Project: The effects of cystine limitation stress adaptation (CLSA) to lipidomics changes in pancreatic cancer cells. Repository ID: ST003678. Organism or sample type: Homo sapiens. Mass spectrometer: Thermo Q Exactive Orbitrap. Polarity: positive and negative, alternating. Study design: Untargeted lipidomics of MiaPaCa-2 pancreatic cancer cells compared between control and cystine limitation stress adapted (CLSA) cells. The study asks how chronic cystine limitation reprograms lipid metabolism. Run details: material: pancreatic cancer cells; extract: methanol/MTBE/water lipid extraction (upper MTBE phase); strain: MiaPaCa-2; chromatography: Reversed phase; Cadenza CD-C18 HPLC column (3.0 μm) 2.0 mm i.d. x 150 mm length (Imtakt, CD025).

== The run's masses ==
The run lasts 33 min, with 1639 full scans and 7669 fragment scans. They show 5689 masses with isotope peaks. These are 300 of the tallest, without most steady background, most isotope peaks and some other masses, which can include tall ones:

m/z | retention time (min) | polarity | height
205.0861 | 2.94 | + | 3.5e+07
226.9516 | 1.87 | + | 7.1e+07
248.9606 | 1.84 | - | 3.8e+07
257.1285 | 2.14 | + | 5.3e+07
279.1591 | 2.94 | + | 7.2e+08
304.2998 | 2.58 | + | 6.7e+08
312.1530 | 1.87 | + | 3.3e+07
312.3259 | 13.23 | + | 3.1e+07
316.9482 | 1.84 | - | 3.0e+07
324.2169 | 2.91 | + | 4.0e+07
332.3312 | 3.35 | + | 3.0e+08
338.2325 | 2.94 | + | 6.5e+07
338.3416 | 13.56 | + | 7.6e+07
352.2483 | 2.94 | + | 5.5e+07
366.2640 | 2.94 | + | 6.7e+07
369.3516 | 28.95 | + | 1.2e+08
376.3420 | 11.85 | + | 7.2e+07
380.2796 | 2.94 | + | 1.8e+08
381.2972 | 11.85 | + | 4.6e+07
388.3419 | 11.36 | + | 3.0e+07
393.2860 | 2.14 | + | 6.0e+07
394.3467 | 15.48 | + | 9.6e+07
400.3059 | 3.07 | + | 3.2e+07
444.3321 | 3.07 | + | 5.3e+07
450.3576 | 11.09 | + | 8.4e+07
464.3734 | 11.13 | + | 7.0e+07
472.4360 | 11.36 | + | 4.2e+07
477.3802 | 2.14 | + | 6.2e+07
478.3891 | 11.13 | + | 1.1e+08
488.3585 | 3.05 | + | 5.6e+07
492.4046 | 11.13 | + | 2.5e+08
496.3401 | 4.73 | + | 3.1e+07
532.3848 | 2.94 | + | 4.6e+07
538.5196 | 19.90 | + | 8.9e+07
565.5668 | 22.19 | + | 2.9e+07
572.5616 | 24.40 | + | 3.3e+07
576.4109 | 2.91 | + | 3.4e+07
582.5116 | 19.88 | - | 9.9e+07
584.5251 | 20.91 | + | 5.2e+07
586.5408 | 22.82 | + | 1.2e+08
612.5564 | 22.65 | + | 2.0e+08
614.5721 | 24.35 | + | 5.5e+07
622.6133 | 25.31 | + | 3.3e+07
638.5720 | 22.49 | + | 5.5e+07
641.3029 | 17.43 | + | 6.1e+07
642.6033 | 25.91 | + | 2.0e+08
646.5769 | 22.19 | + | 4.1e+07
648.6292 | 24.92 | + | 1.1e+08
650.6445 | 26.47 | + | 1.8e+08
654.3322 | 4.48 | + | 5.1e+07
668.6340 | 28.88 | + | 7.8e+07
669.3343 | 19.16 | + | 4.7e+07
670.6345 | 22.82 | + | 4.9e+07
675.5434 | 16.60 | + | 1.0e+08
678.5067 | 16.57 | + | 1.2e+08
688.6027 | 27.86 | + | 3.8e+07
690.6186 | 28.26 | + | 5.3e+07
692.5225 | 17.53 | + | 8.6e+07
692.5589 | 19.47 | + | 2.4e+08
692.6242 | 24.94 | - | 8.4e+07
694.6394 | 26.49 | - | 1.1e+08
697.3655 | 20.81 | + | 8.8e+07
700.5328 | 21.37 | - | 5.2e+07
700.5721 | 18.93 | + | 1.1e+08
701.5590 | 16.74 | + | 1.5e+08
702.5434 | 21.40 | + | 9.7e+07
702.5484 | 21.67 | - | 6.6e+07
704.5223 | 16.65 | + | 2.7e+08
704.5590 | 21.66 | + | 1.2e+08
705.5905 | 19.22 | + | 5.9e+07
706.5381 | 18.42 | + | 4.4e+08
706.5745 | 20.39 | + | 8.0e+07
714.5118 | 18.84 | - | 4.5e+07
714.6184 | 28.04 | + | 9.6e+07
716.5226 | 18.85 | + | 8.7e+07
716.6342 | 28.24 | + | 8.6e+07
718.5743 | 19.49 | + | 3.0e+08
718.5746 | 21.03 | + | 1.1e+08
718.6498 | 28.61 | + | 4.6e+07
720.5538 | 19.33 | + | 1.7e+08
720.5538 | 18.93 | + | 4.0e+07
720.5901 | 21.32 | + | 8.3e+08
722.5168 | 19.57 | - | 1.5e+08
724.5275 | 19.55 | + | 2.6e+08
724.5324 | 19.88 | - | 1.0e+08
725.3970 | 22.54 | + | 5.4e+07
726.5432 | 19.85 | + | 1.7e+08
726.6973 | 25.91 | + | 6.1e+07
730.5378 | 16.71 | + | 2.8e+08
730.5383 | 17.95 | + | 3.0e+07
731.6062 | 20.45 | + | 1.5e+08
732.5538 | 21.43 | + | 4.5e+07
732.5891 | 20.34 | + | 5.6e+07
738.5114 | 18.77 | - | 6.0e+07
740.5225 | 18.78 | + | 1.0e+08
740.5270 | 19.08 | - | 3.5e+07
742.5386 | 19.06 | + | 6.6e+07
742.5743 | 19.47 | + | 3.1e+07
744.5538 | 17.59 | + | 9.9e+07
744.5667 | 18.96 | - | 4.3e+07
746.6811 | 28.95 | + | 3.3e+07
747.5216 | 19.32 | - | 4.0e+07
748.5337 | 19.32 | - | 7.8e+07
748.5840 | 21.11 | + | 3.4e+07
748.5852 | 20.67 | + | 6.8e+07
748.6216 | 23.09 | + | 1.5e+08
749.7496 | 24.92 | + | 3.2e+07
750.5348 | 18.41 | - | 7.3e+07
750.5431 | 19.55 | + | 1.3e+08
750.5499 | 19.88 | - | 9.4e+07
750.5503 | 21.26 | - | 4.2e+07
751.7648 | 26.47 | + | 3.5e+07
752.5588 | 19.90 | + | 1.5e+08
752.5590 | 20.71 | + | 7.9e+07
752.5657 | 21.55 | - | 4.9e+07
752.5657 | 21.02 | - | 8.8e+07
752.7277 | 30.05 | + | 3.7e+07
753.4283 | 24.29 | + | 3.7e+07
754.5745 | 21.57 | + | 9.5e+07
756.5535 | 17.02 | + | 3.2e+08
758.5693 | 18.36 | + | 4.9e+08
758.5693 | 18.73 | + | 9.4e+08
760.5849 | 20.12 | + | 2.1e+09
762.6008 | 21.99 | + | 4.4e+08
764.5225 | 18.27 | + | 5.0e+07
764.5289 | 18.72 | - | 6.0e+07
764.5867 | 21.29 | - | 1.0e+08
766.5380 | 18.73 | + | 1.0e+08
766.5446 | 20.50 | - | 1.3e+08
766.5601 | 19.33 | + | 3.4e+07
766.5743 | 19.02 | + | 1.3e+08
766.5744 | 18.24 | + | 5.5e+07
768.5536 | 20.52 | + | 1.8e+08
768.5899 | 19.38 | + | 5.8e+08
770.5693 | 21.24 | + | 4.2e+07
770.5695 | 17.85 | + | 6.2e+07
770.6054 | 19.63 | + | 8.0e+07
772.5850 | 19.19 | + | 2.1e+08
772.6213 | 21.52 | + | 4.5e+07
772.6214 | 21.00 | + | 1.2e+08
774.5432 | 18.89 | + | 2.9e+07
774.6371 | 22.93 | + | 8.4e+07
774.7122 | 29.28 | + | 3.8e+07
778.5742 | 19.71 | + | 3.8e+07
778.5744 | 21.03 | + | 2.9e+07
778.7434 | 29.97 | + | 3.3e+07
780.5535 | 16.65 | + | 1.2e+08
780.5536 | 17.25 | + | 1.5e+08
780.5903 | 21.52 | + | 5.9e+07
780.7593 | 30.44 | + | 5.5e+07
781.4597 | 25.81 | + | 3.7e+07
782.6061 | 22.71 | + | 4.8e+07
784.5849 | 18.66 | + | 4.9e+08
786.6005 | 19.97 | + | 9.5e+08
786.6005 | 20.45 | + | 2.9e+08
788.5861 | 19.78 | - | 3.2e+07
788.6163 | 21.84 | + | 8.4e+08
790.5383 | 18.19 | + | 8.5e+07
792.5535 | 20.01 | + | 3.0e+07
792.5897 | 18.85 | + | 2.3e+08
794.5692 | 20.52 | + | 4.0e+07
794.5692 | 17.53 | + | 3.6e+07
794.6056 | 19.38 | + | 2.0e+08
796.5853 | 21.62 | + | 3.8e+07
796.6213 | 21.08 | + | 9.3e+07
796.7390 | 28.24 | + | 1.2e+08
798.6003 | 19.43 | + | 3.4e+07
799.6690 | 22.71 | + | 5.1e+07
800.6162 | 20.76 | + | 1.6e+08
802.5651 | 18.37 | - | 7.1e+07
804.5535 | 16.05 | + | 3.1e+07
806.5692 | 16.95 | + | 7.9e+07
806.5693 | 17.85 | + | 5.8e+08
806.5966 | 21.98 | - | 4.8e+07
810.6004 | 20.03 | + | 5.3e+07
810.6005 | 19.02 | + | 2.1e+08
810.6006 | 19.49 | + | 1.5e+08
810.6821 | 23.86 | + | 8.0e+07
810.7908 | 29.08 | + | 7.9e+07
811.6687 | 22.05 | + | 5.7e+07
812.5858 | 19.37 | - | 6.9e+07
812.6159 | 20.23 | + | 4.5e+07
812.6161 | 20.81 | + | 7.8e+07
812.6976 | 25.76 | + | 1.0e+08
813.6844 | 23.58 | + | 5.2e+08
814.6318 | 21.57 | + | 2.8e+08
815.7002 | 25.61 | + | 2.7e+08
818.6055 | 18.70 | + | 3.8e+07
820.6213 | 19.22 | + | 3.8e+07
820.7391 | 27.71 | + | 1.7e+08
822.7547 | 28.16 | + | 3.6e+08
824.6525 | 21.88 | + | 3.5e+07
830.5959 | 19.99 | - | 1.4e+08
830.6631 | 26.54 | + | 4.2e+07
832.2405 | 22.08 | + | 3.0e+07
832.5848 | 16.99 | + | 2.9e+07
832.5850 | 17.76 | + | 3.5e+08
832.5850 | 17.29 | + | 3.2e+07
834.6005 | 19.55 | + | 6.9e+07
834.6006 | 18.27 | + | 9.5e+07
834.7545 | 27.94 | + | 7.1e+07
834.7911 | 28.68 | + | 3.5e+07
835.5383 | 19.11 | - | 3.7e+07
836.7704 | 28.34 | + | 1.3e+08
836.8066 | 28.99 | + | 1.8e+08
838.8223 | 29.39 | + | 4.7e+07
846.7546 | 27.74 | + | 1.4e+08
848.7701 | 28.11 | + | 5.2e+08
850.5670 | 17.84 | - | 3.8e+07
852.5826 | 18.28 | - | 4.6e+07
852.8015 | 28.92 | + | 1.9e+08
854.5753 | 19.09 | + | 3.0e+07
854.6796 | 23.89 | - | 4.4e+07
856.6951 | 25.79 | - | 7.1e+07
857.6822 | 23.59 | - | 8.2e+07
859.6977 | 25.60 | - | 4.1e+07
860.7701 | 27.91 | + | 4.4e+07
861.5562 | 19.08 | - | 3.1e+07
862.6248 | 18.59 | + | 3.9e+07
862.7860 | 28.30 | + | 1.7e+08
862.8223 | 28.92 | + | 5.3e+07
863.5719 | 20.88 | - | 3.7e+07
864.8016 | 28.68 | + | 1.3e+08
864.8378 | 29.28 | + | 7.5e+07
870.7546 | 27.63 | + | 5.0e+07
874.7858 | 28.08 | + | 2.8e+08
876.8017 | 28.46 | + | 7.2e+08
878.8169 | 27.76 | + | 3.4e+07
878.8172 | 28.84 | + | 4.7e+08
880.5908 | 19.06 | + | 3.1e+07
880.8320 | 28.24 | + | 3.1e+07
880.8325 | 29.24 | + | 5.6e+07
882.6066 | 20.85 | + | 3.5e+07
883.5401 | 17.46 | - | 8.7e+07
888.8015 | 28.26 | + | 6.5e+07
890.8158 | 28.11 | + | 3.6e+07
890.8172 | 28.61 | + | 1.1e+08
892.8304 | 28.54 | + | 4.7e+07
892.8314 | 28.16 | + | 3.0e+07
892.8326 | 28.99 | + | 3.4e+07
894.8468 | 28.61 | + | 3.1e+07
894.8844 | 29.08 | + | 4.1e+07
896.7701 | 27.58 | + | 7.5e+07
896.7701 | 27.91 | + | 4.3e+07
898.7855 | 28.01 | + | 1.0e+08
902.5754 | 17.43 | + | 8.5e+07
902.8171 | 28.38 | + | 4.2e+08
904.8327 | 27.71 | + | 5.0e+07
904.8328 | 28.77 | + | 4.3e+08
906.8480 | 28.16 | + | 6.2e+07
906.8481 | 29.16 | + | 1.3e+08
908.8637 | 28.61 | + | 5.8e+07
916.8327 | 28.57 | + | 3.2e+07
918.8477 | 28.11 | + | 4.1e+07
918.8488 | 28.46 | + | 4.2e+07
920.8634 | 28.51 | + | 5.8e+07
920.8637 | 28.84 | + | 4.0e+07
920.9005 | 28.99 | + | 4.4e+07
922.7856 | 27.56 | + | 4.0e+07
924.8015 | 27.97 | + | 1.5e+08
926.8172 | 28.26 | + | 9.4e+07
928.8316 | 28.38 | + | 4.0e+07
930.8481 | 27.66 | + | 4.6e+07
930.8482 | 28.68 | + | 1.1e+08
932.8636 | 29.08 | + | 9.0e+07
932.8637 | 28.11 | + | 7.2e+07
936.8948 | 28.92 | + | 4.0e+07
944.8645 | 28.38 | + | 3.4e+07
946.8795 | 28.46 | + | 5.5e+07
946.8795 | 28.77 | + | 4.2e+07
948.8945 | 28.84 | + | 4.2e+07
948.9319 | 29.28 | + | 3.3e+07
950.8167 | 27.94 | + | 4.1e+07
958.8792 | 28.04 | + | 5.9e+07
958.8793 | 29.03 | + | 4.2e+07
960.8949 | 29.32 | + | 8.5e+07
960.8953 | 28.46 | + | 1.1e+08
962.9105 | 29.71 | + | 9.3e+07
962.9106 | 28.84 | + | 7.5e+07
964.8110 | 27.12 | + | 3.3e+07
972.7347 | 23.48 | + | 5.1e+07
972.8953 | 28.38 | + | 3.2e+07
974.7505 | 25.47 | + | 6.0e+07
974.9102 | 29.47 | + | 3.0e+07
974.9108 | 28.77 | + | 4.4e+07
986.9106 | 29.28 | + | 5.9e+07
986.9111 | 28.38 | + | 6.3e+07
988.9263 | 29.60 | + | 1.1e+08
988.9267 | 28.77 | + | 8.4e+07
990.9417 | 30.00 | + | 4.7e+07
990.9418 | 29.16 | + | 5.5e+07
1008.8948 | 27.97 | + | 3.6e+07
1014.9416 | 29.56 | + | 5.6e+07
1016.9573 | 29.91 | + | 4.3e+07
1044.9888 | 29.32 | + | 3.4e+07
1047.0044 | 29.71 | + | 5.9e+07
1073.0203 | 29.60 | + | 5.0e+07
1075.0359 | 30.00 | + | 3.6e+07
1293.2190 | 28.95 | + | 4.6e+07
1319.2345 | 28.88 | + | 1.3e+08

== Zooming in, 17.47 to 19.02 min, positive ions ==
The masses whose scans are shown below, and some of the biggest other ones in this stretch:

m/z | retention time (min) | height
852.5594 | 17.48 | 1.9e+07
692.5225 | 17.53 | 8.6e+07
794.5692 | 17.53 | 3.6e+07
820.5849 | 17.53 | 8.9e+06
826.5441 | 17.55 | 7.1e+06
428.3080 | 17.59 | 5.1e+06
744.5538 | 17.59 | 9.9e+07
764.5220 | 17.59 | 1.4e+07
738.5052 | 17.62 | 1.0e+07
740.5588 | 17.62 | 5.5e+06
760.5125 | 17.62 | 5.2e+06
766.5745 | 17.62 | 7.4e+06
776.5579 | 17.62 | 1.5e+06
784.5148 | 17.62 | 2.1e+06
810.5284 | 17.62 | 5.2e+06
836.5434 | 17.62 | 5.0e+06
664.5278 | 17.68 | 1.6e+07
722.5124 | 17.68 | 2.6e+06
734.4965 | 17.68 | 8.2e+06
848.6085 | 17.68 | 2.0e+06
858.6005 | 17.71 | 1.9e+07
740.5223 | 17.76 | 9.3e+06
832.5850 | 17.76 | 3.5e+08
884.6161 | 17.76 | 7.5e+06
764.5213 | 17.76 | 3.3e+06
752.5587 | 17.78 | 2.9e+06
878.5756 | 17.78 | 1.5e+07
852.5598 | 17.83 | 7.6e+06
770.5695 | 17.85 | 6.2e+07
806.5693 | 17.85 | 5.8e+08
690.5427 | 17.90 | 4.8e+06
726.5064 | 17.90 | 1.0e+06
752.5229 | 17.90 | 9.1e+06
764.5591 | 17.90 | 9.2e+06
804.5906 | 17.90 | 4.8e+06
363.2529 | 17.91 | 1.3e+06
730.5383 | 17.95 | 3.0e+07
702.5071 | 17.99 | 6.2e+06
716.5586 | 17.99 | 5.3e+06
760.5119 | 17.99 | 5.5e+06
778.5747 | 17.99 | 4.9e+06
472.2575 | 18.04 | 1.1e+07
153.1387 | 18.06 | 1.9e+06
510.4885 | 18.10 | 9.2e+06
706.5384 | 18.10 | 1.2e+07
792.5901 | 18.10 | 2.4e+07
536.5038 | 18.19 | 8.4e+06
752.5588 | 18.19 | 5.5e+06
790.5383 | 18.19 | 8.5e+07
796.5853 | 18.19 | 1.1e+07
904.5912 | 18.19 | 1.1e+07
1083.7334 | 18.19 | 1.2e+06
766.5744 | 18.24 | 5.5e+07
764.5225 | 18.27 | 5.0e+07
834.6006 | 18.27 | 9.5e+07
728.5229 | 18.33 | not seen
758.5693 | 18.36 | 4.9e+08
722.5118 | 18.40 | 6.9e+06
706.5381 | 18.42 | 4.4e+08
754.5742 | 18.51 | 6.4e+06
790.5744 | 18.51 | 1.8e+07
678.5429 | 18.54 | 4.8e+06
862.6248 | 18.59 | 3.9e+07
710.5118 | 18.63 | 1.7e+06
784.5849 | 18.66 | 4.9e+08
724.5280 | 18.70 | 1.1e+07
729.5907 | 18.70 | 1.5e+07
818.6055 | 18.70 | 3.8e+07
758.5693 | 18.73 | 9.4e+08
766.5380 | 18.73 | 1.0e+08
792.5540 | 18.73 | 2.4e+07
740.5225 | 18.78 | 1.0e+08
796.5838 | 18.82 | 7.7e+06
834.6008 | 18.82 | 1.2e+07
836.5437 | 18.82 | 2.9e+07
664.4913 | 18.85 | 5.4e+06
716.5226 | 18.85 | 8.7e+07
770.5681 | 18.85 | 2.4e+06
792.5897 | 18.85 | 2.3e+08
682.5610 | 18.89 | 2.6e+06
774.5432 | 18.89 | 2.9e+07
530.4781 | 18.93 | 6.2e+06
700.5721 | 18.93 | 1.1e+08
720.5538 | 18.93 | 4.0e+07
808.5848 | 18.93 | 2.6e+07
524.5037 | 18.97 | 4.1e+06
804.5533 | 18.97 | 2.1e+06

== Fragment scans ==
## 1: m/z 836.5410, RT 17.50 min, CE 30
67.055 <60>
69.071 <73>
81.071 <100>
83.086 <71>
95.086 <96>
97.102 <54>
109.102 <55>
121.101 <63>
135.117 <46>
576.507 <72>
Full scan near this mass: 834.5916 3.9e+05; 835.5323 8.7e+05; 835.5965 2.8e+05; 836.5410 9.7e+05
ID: Tentative composition C46H79NO10P+.
Peak formulas, by exact mass: 135.117 = C10H15+ | 121.101 = C9H13+ | 109.102 = C8H13+ | 97.102 = C7H13+ | 95.086 = C7H11+ | 83.086 = C6H11+ | 81.071 = C6H9+ | 69.071 = C5H9+ | 67.055 = C5H7+

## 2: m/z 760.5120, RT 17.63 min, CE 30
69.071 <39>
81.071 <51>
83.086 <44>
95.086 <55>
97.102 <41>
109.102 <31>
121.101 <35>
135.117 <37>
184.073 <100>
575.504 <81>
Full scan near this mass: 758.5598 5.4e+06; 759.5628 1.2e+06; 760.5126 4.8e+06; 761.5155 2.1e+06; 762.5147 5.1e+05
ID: Fragments are those of a phosphatidylserine. Mass fits PS 34:2, C40H74NO10P, as [M+H]+.
Peak formulas, by exact mass: 575.504 = C37H67O4+ | 135.117 = C10H15+ | 121.101 = C9H13+ | 109.102 = C8H13+ | 97.102 = C7H13+ | 95.086 = C7H11+ | 83.086 = C6H11+ | 81.071 = C6H9+ | 69.071 = C5H9+

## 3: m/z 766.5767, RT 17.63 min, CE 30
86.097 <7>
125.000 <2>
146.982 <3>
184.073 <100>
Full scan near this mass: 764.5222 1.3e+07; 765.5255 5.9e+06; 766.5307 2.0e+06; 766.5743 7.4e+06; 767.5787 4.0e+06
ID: Composition C44H81NO7P+; not identified further. Class: Glycerophospholipids.
Peak formulas, by exact mass: 184.073 = C5H15NO4P+ | 86.097 = C5H12N+

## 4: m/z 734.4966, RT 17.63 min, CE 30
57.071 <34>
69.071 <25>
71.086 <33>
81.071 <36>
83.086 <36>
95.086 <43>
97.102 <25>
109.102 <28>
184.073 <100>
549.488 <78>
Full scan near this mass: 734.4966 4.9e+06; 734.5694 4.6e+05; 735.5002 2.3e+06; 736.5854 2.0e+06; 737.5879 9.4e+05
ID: phosphatidylserine; PS 32:1; C38H72NO10P; [M+H]+.
Peak formulas, by exact mass: 549.488 = C35H65O4+ | 109.102 = C8H13+ | 97.102 = C7H13+ | 95.086 = C7H11+ | 83.086 = C6H11+ | 81.071 = C6H9+ | 71.086 = C5H11+ | 69.071 = C5H9+ | 57.071 = C4H9+

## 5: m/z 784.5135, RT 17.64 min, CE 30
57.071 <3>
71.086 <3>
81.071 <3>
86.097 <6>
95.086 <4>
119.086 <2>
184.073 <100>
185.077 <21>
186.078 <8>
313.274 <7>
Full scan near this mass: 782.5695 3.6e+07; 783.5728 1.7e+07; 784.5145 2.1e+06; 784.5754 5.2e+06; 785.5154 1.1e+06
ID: A weak lead: PC 34:5;O2, C42H74NO10P, [M+H]+. The spectrum may be mixed.
Peak formulas, by exact mass: 313.274 = C19H37O3+ | 184.073 = C5H15NO4P+ | 86.097 = C5H12N+

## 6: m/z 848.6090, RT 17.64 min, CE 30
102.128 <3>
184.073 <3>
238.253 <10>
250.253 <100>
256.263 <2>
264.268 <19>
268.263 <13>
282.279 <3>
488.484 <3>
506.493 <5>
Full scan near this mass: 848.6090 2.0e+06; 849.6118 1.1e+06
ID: Ion C45H86NO13+, likely [M+H]+ of C45H85NO13; structure open.
Peak formulas, by exact mass: 506.493 = C33H64NO2+ | 268.263 = C17H34NO+ | 264.268 = C18H34N+ | 250.253 = C17H32N+ | 238.253 = C16H32N+

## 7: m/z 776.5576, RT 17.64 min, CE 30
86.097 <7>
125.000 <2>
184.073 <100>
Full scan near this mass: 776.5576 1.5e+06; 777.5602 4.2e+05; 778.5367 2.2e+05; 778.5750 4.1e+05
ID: Composition C45H79NO7P+; not identified further.
Peak formulas, by exact mass: 184.073 = C5H15NO4P+ | 86.097 = C5H12N+

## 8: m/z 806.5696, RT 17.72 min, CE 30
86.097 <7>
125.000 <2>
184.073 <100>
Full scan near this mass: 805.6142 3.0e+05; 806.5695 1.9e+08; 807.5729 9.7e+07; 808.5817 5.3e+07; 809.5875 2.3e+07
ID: Lipid PC 38:6 (C46H80NO8P, [M+H]+); chains and positions are not fixed.
Peak formulas, by exact mass: 184.073 = C5H15NO4P+ | 86.097 = C5H12N+

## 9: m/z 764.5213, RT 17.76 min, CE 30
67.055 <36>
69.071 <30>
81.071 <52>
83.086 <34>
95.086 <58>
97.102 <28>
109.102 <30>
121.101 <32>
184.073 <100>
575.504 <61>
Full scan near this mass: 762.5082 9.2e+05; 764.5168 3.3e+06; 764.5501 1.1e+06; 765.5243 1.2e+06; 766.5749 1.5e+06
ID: Composition C43H75NO8P+; not identified further.
Peak formulas, by exact mass: 575.504 = C37H67O4+ | 184.073 = C5H15NO4P+ | 121.101 = C9H13+ | 109.102 = C8H13+ | 97.102 = C7H13+ | 95.086 = C7H11+ | 83.086 = C6H11+ | 81.071 = C6H9+ | 69.071 = C5H9+ | 67.055 = C5H7+

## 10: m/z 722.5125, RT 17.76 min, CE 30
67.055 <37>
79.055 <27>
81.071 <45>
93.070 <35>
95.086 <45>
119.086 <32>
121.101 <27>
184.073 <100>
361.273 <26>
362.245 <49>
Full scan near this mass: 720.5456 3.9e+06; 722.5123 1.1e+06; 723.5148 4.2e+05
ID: Composition C41H73NO7P+; not identified further.
Peak formulas, by exact mass: 362.245 = C18H37NO4P+ | 361.273 = C23H37O3+ | 184.073 = C5H15NO4P+ | 121.101 = C9H13+ | 119.086 = C9H11+ | 95.086 = C7H11+ | 93.070 = C7H9+ | 81.071 = C6H9+ | 79.055 = C6H7+ | 67.055 = C5H7+

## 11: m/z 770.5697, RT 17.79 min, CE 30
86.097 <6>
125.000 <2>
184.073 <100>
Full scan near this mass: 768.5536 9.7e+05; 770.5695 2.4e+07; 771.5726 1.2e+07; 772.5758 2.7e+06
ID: Composition C43H81NO8P+; not identified further.
Peak formulas, by exact mass: 184.073 = C5H15NO4P+ | 86.097 = C5H12N+

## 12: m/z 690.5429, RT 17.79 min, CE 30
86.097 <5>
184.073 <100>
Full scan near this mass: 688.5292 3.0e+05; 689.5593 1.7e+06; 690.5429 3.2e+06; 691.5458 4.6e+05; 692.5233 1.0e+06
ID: Lipid: PC O-30:1 (C38H76NO7P, [M+H]+).
Peak formulas, by exact mass: 184.073 = C5H15NO4P+ | 86.097 = C5H12N+

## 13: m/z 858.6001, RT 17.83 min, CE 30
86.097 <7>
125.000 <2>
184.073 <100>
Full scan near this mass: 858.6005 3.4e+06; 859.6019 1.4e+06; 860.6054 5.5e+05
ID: Ion C50H85NO8P+, likely [M+H]+ of C50H84NO8P; structure open.
Peak formulas, by exact mass: 184.073 = C5H15NO4P+ | 86.097 = C5H12N+

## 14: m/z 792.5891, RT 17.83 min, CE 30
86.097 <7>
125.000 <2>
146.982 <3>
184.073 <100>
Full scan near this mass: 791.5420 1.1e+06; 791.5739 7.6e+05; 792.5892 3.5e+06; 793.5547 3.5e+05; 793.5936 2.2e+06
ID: Lipid PC O-38:6 (C46H82NO7P, [M+H]+); chains and positions are not fixed.
Peak formulas, by exact mass: 184.073 = C5H15NO4P+ | 86.097 = C5H12N+

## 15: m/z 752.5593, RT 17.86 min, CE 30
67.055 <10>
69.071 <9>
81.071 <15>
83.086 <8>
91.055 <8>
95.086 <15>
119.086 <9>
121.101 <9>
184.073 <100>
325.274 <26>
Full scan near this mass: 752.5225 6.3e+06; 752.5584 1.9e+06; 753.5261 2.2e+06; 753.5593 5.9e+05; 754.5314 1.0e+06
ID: Composition C43H79NO7P+; not identified further.
Peak formulas, by exact mass: 325.274 = C20H37O3+ | 184.073 = C5H15NO4P+ | 121.101 = C9H13+ | 119.086 = C9H11+ | 95.086 = C7H11+ | 91.055 = C7H7+ | 83.086 = C6H11+ | 81.071 = C6H9+ | 69.071 = C5H9+ | 67.055 = C5H7+

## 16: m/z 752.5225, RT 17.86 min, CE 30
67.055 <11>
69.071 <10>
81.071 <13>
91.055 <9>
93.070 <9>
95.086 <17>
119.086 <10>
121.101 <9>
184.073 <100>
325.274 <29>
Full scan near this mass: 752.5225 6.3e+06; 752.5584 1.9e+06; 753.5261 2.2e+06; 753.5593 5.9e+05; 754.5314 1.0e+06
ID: Composition C42H75NO8P+; not identified further.
Peak formulas, by exact mass: 325.274 = C20H37O3+ | 184.073 = C5H15NO4P+ | 121.101 = C9H13+ | 119.086 = C9H11+ | 95.086 = C7H11+ | 93.070 = C7H9+ | 91.055 = C7H7+ | 81.071 = C6H9+ | 69.071 = C5H9+ | 67.055 = C5H7+

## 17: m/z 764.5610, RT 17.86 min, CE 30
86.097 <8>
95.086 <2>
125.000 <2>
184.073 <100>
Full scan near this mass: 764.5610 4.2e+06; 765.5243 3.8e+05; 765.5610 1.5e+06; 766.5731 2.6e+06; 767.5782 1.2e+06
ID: Lipid: PC O-36:6 (C44H78NO7P, [M+H]+).
Peak formulas, by exact mass: 184.073 = C5H15NO4P+ | 86.097 = C5H12N+

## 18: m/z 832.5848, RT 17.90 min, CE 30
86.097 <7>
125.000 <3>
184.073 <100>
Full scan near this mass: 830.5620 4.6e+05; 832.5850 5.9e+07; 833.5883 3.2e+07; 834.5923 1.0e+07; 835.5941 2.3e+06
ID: Ion C48H83NO8P+, likely [M+H]+ of C48H82NO8P; structure open. Class: Glycerophospholipids.
Peak formulas, by exact mass: 184.073 = C5H15NO4P+ | 86.097 = C5H12N+

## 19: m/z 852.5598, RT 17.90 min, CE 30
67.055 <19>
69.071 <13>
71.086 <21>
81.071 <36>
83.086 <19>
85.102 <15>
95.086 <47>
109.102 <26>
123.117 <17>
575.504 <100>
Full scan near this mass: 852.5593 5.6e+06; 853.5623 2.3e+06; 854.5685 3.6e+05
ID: PI 34:2, C43H79O13P, [M+NH4]+; phosphatidylinositol by its class-specific fragments.
Peak formulas, by exact mass: 575.504 = C37H67O4+ | 123.117 = C9H15+ | 109.102 = C8H13+ | 95.086 = C7H11+ | 85.102 = C6H13+ | 83.086 = C6H11+ | 81.071 = C6H9+ | 71.086 = C5H11+ | 69.071 = C5H9+ | 67.055 = C5H7+

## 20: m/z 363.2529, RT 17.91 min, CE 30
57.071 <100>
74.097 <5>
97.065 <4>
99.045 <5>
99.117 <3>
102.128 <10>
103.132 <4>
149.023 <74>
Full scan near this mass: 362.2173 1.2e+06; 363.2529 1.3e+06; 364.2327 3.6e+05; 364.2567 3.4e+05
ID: Composition C22H35O4+; not identified further.
Peak formulas, by exact mass: 149.023 = C8H5O3+ | 99.045 = C5H7O2+ | 97.065 = C6H9O+ | 57.071 = C4H9+

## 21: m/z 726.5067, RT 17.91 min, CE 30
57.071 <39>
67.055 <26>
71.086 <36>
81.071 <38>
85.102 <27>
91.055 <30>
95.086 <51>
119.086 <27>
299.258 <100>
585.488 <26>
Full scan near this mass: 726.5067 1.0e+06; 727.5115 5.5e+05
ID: Composition C40H73NO8P+; not identified further.
Peak formulas, by exact mass: 585.488 = C38H65O4+ | 299.258 = C18H35O3+ | 119.086 = C9H11+ | 95.086 = C7H11+ | 91.055 = C7H7+ | 85.102 = C6H13+ | 81.071 = C6H9+ | 71.086 = C5H11+ | 67.055 = C5H7+ | 57.071 = C4H9+

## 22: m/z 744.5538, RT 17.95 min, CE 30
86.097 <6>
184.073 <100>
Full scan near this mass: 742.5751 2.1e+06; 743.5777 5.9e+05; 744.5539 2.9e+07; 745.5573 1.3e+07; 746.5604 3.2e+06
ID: Ion C41H79NO8P+, likely [M+H]+ of C41H78NO8P; structure open. Class: Glycerophospholipids.
Peak formulas, by exact mass: 184.073 = C5H15NO4P+ | 86.097 = C5H12N+

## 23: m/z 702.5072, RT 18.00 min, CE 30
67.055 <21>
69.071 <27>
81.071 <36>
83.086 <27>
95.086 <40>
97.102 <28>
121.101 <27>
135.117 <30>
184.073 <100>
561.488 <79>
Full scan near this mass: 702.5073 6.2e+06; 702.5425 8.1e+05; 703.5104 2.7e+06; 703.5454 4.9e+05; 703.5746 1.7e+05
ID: Composition C38H73NO8P+; not identified further.
Peak formulas, by exact mass: 561.488 = C36H65O4+ | 184.073 = C5H15NO4P+ | 135.117 = C10H15+ | 121.101 = C9H13+ | 97.102 = C7H13+ | 95.086 = C7H11+ | 83.086 = C6H11+ | 81.071 = C6H9+ | 69.071 = C5H9+ | 67.055 = C5H7+

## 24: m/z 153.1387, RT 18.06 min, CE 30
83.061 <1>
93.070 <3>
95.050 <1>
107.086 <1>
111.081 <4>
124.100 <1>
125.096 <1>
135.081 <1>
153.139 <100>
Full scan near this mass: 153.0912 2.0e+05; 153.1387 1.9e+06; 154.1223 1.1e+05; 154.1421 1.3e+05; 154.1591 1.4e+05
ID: Tentative composition C9H17N2+.

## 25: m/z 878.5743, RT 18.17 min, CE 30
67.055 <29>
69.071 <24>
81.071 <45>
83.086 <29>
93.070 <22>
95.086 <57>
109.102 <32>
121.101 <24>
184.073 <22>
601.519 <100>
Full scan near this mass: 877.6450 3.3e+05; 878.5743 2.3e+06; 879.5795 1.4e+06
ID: Tentative composition C45H85NO13P+.
Peak formulas, by exact mass: 601.519 = C39H69O4+ | 184.073 = C5H15NO4P+ | 121.101 = C9H13+ | 109.102 = C8H13+ | 95.086 = C7H11+ | 93.070 = C7H9+ | 83.086 = C6H11+ | 81.071 = C6H9+ | 69.071 = C5H9+ | 67.055 = C5H7+

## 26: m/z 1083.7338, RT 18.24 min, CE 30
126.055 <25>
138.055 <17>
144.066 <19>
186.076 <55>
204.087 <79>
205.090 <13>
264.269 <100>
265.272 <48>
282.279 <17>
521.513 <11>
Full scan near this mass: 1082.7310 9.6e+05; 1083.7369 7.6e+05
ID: Tentatively CCCCCCCCCCCCCC=CC(O)C(COC1OC(CO)C(OC2OC(CO)C(O)C(OC3OC(CO)C(O)C(O)C3NC(C)=O)C2O)C(O)C1O)NC(=O)CCCCCCCCCCCCCCC or a related isomer (C54H100N2O18, [M+NH4]+). What was isolated is the M+1 isotope of that ion.

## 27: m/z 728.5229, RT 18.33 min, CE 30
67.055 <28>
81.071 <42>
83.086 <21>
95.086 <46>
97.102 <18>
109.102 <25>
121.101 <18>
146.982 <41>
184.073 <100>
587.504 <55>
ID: Composition C40H75NO8P+; not identified further.
Peak formulas, by exact mass: 587.504 = C38H67O4+ | 184.073 = C5H15NO4P+ | 121.101 = C9H13+ | 109.102 = C8H13+ | 97.102 = C7H13+ | 95.086 = C7H11+ | 83.086 = C6H11+ | 81.071 = C6H9+ | 67.055 = C5H7+

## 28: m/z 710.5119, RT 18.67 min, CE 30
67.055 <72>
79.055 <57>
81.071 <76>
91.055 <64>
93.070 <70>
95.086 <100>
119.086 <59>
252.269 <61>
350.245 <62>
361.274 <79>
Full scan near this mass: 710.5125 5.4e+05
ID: Composition C40H73NO7P+; not identified further. Class: Glycerophospholipids.
Peak formulas, by exact mass: 361.274 = C23H37O3+ | 350.245 = C17H37NO4P+ | 252.269 = C17H34N+ | 119.086 = C9H11+ | 95.086 = C7H11+ | 93.070 = C7H9+ | 91.055 = C7H7+ | 81.071 = C6H9+ | 79.055 = C6H7+ | 67.055 = C5H7+

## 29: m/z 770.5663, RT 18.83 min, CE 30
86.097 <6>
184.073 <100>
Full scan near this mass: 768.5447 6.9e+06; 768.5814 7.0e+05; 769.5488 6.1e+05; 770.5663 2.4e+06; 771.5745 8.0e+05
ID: Composition C43H81NO8P+; not identified further.
Peak formulas, by exact mass: 184.073 = C5H15NO4P+ | 86.097 = C5H12N+

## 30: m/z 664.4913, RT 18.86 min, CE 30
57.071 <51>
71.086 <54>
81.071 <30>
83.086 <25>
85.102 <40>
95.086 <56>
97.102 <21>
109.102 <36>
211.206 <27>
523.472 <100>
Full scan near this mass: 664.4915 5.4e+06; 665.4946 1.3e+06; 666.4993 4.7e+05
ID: phosphatidylethanolamine; PE 30:0; C35H70NO8P; [M+H]+.
Peak formulas, by exact mass: 523.472 = C33H63O4+ | 211.206 = C14H27O+ | 109.102 = C8H13+ | 97.102 = C7H13+ | 95.086 = C7H11+ | 85.102 = C6H13+ | 83.086 = C6H11+ | 81.071 = C6H9+ | 71.086 = C5H11+ | 57.071 = C4H9+

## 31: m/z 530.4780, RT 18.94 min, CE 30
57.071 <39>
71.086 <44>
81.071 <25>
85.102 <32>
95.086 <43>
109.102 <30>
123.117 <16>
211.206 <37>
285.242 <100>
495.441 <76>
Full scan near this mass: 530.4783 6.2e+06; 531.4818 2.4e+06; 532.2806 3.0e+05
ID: Lipid: DG 14:0_14:0 (C31H60O5, [M+NH4]+).
Peak formulas, by exact mass: 495.441 = C31H59O4+ loss of H2O + NH3 | 285.242 = C17H33O3+ | 211.206 = C14H27O+ | 123.117 = C9H15+ | 109.102 = C8H13+ | 95.086 = C7H11+ | 85.102 = C6H13+ | 81.071 = C6H9+ | 71.086 = C5H11+ | 57.071 = C4H9+

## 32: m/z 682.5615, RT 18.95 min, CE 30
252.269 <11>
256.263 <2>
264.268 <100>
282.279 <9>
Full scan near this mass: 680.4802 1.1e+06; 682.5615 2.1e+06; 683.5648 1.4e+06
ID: Probably HexCer 34:1;O2, C40H77NO8, as [M+H-H2O]+.
Peak formulas, by exact mass: 282.279 = C18H36NO+ | 264.268 = C18H34N+ | 252.269 = C17H34N+

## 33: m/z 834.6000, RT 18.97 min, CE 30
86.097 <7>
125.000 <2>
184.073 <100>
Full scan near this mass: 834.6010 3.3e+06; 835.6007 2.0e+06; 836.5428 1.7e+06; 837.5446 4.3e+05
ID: Level 3: PC 40:6 | C48H84NO8P | [M+H]+.
Peak formulas, by exact mass: 184.073 = C5H15NO4P+ | 86.097 = C5H12N+

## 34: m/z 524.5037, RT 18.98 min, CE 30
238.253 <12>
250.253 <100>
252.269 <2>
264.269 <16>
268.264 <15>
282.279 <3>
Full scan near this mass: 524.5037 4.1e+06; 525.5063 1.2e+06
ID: Ion C33H66NO3+, likely [M+H]+ of C33H65NO3; structure open.
Peak formulas, by exact mass: 268.264 = C17H34NO+ | 264.269 = C18H34N+ | 250.253 = C17H32N+ | 238.253 = C16H32N+

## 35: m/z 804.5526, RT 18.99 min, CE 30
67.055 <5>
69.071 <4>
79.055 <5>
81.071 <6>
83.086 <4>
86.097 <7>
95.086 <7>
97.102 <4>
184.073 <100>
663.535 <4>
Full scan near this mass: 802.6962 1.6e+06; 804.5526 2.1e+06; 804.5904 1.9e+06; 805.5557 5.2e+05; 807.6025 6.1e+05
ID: Level 3: PC 38:7 | C46H78NO8P | [M+H]+.
Peak formulas, by exact mass: 663.535 = C44H71O4+ | 184.073 = C5H15NO4P+ | 95.086 = C7H11+ | 86.097 = C5H12N+ | 81.071 = C6H9+ | 79.055 = C6H7+ | 69.071 = C5H9+ | 67.055 = C5H7+

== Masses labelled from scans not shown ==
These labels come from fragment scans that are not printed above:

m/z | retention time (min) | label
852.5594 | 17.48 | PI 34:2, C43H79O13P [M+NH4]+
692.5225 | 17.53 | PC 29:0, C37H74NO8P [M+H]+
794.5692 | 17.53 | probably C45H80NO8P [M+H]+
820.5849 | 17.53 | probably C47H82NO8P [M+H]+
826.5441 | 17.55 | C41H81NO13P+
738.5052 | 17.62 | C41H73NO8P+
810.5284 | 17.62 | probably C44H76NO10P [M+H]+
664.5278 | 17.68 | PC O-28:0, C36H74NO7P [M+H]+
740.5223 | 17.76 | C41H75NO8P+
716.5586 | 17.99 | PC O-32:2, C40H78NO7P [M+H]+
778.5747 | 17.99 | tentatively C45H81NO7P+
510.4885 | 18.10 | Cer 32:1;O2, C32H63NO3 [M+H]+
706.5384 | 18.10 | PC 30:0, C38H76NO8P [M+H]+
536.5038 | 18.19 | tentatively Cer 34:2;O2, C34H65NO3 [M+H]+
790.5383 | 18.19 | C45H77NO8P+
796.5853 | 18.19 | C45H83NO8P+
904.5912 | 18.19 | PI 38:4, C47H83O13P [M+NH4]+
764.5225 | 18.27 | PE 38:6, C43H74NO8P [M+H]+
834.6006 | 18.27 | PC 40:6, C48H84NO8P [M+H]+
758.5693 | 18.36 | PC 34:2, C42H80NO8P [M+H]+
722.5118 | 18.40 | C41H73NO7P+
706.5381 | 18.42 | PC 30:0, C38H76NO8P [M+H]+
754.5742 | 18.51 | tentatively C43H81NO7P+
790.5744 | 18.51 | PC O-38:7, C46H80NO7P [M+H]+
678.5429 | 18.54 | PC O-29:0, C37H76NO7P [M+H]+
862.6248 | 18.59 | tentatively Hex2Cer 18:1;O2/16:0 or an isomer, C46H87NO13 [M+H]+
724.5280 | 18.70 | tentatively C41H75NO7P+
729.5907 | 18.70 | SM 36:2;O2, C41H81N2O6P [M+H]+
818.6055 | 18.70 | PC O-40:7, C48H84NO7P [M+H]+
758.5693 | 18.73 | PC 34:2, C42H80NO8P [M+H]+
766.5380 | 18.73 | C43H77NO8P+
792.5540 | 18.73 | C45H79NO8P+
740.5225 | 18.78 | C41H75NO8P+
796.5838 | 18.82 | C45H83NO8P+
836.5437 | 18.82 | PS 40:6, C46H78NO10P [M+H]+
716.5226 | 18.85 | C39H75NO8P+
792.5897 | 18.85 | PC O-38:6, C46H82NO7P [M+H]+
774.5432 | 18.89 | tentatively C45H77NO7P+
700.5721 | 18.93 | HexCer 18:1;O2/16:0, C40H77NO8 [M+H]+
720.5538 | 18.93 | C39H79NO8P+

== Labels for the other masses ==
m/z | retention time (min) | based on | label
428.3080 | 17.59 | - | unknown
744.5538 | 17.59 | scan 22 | probably C41H78NO8P [M+H]+
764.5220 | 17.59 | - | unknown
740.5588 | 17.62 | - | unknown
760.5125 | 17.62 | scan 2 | PS 34:2, C40H74NO10P [M+H]+
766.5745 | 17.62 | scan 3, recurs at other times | C44H81NO7P+ (perhaps background, or a peak's tail)
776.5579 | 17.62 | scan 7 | C45H79NO7P+
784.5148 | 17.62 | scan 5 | tentatively PC 34:5;O2, C42H74NO10P [M+H]+ (the spectrum may be mixed)
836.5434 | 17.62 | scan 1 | tentatively C46H79NO10P+
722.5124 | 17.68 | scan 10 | C41H73NO7P+
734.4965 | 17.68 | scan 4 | PS 32:1, C38H72NO10P [M+H]+
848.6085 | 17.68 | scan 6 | probably C45H85NO13 [M+H]+
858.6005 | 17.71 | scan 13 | probably C50H84NO8P [M+H]+
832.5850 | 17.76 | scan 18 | probably C48H82NO8P [M+H]+
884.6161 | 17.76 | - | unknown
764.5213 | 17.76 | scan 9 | C43H75NO8P+
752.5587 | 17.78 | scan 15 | C43H79NO7P+
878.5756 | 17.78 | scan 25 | tentatively C45H85NO13P+
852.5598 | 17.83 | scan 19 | PI 34:2, C43H79O13P [M+NH4]+
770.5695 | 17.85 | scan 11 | C43H81NO8P+
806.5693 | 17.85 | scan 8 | PC 38:6, C46H80NO8P [M+H]+
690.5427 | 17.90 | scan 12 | PC O-30:1, C38H76NO7P [M+H]+
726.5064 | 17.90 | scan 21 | C40H73NO8P+
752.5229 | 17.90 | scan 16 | C42H75NO8P+
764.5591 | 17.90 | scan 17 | PC O-36:6, C44H78NO7P [M+H]+
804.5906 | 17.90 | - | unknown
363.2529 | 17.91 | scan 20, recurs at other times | C22H35O4+ (perhaps background, or a peak's tail)
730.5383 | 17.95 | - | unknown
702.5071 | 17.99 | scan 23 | C38H73NO8P+
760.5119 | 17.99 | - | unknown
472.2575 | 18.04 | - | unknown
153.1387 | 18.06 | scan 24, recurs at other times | tentatively C9H17N2+ (perhaps background, or a peak's tail)
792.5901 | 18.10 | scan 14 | PC O-38:6, C46H82NO7P [M+H]+
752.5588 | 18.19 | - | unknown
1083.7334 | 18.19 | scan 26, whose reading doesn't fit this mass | unknown
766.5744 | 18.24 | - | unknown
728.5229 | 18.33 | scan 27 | C40H75NO8P+ (not in the survey scan, so doubtful)
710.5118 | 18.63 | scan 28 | C40H73NO7P+
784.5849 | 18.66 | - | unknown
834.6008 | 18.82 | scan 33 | PC 40:6, C48H84NO8P [M+H]+
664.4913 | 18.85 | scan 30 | PE 30:0, C35H70NO8P [M+H]+
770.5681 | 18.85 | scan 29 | C43H81NO8P+
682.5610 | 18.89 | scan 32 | likely HexCer 34:1;O2, C40H77NO8 [M+H-H2O]+
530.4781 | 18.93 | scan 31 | DG 14:0_14:0, C31H60O5 [M+NH4]+
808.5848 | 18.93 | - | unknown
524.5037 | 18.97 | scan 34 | probably C33H65NO3 [M+H]+
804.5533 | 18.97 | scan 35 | PC 38:7, C46H78NO8P [M+H]+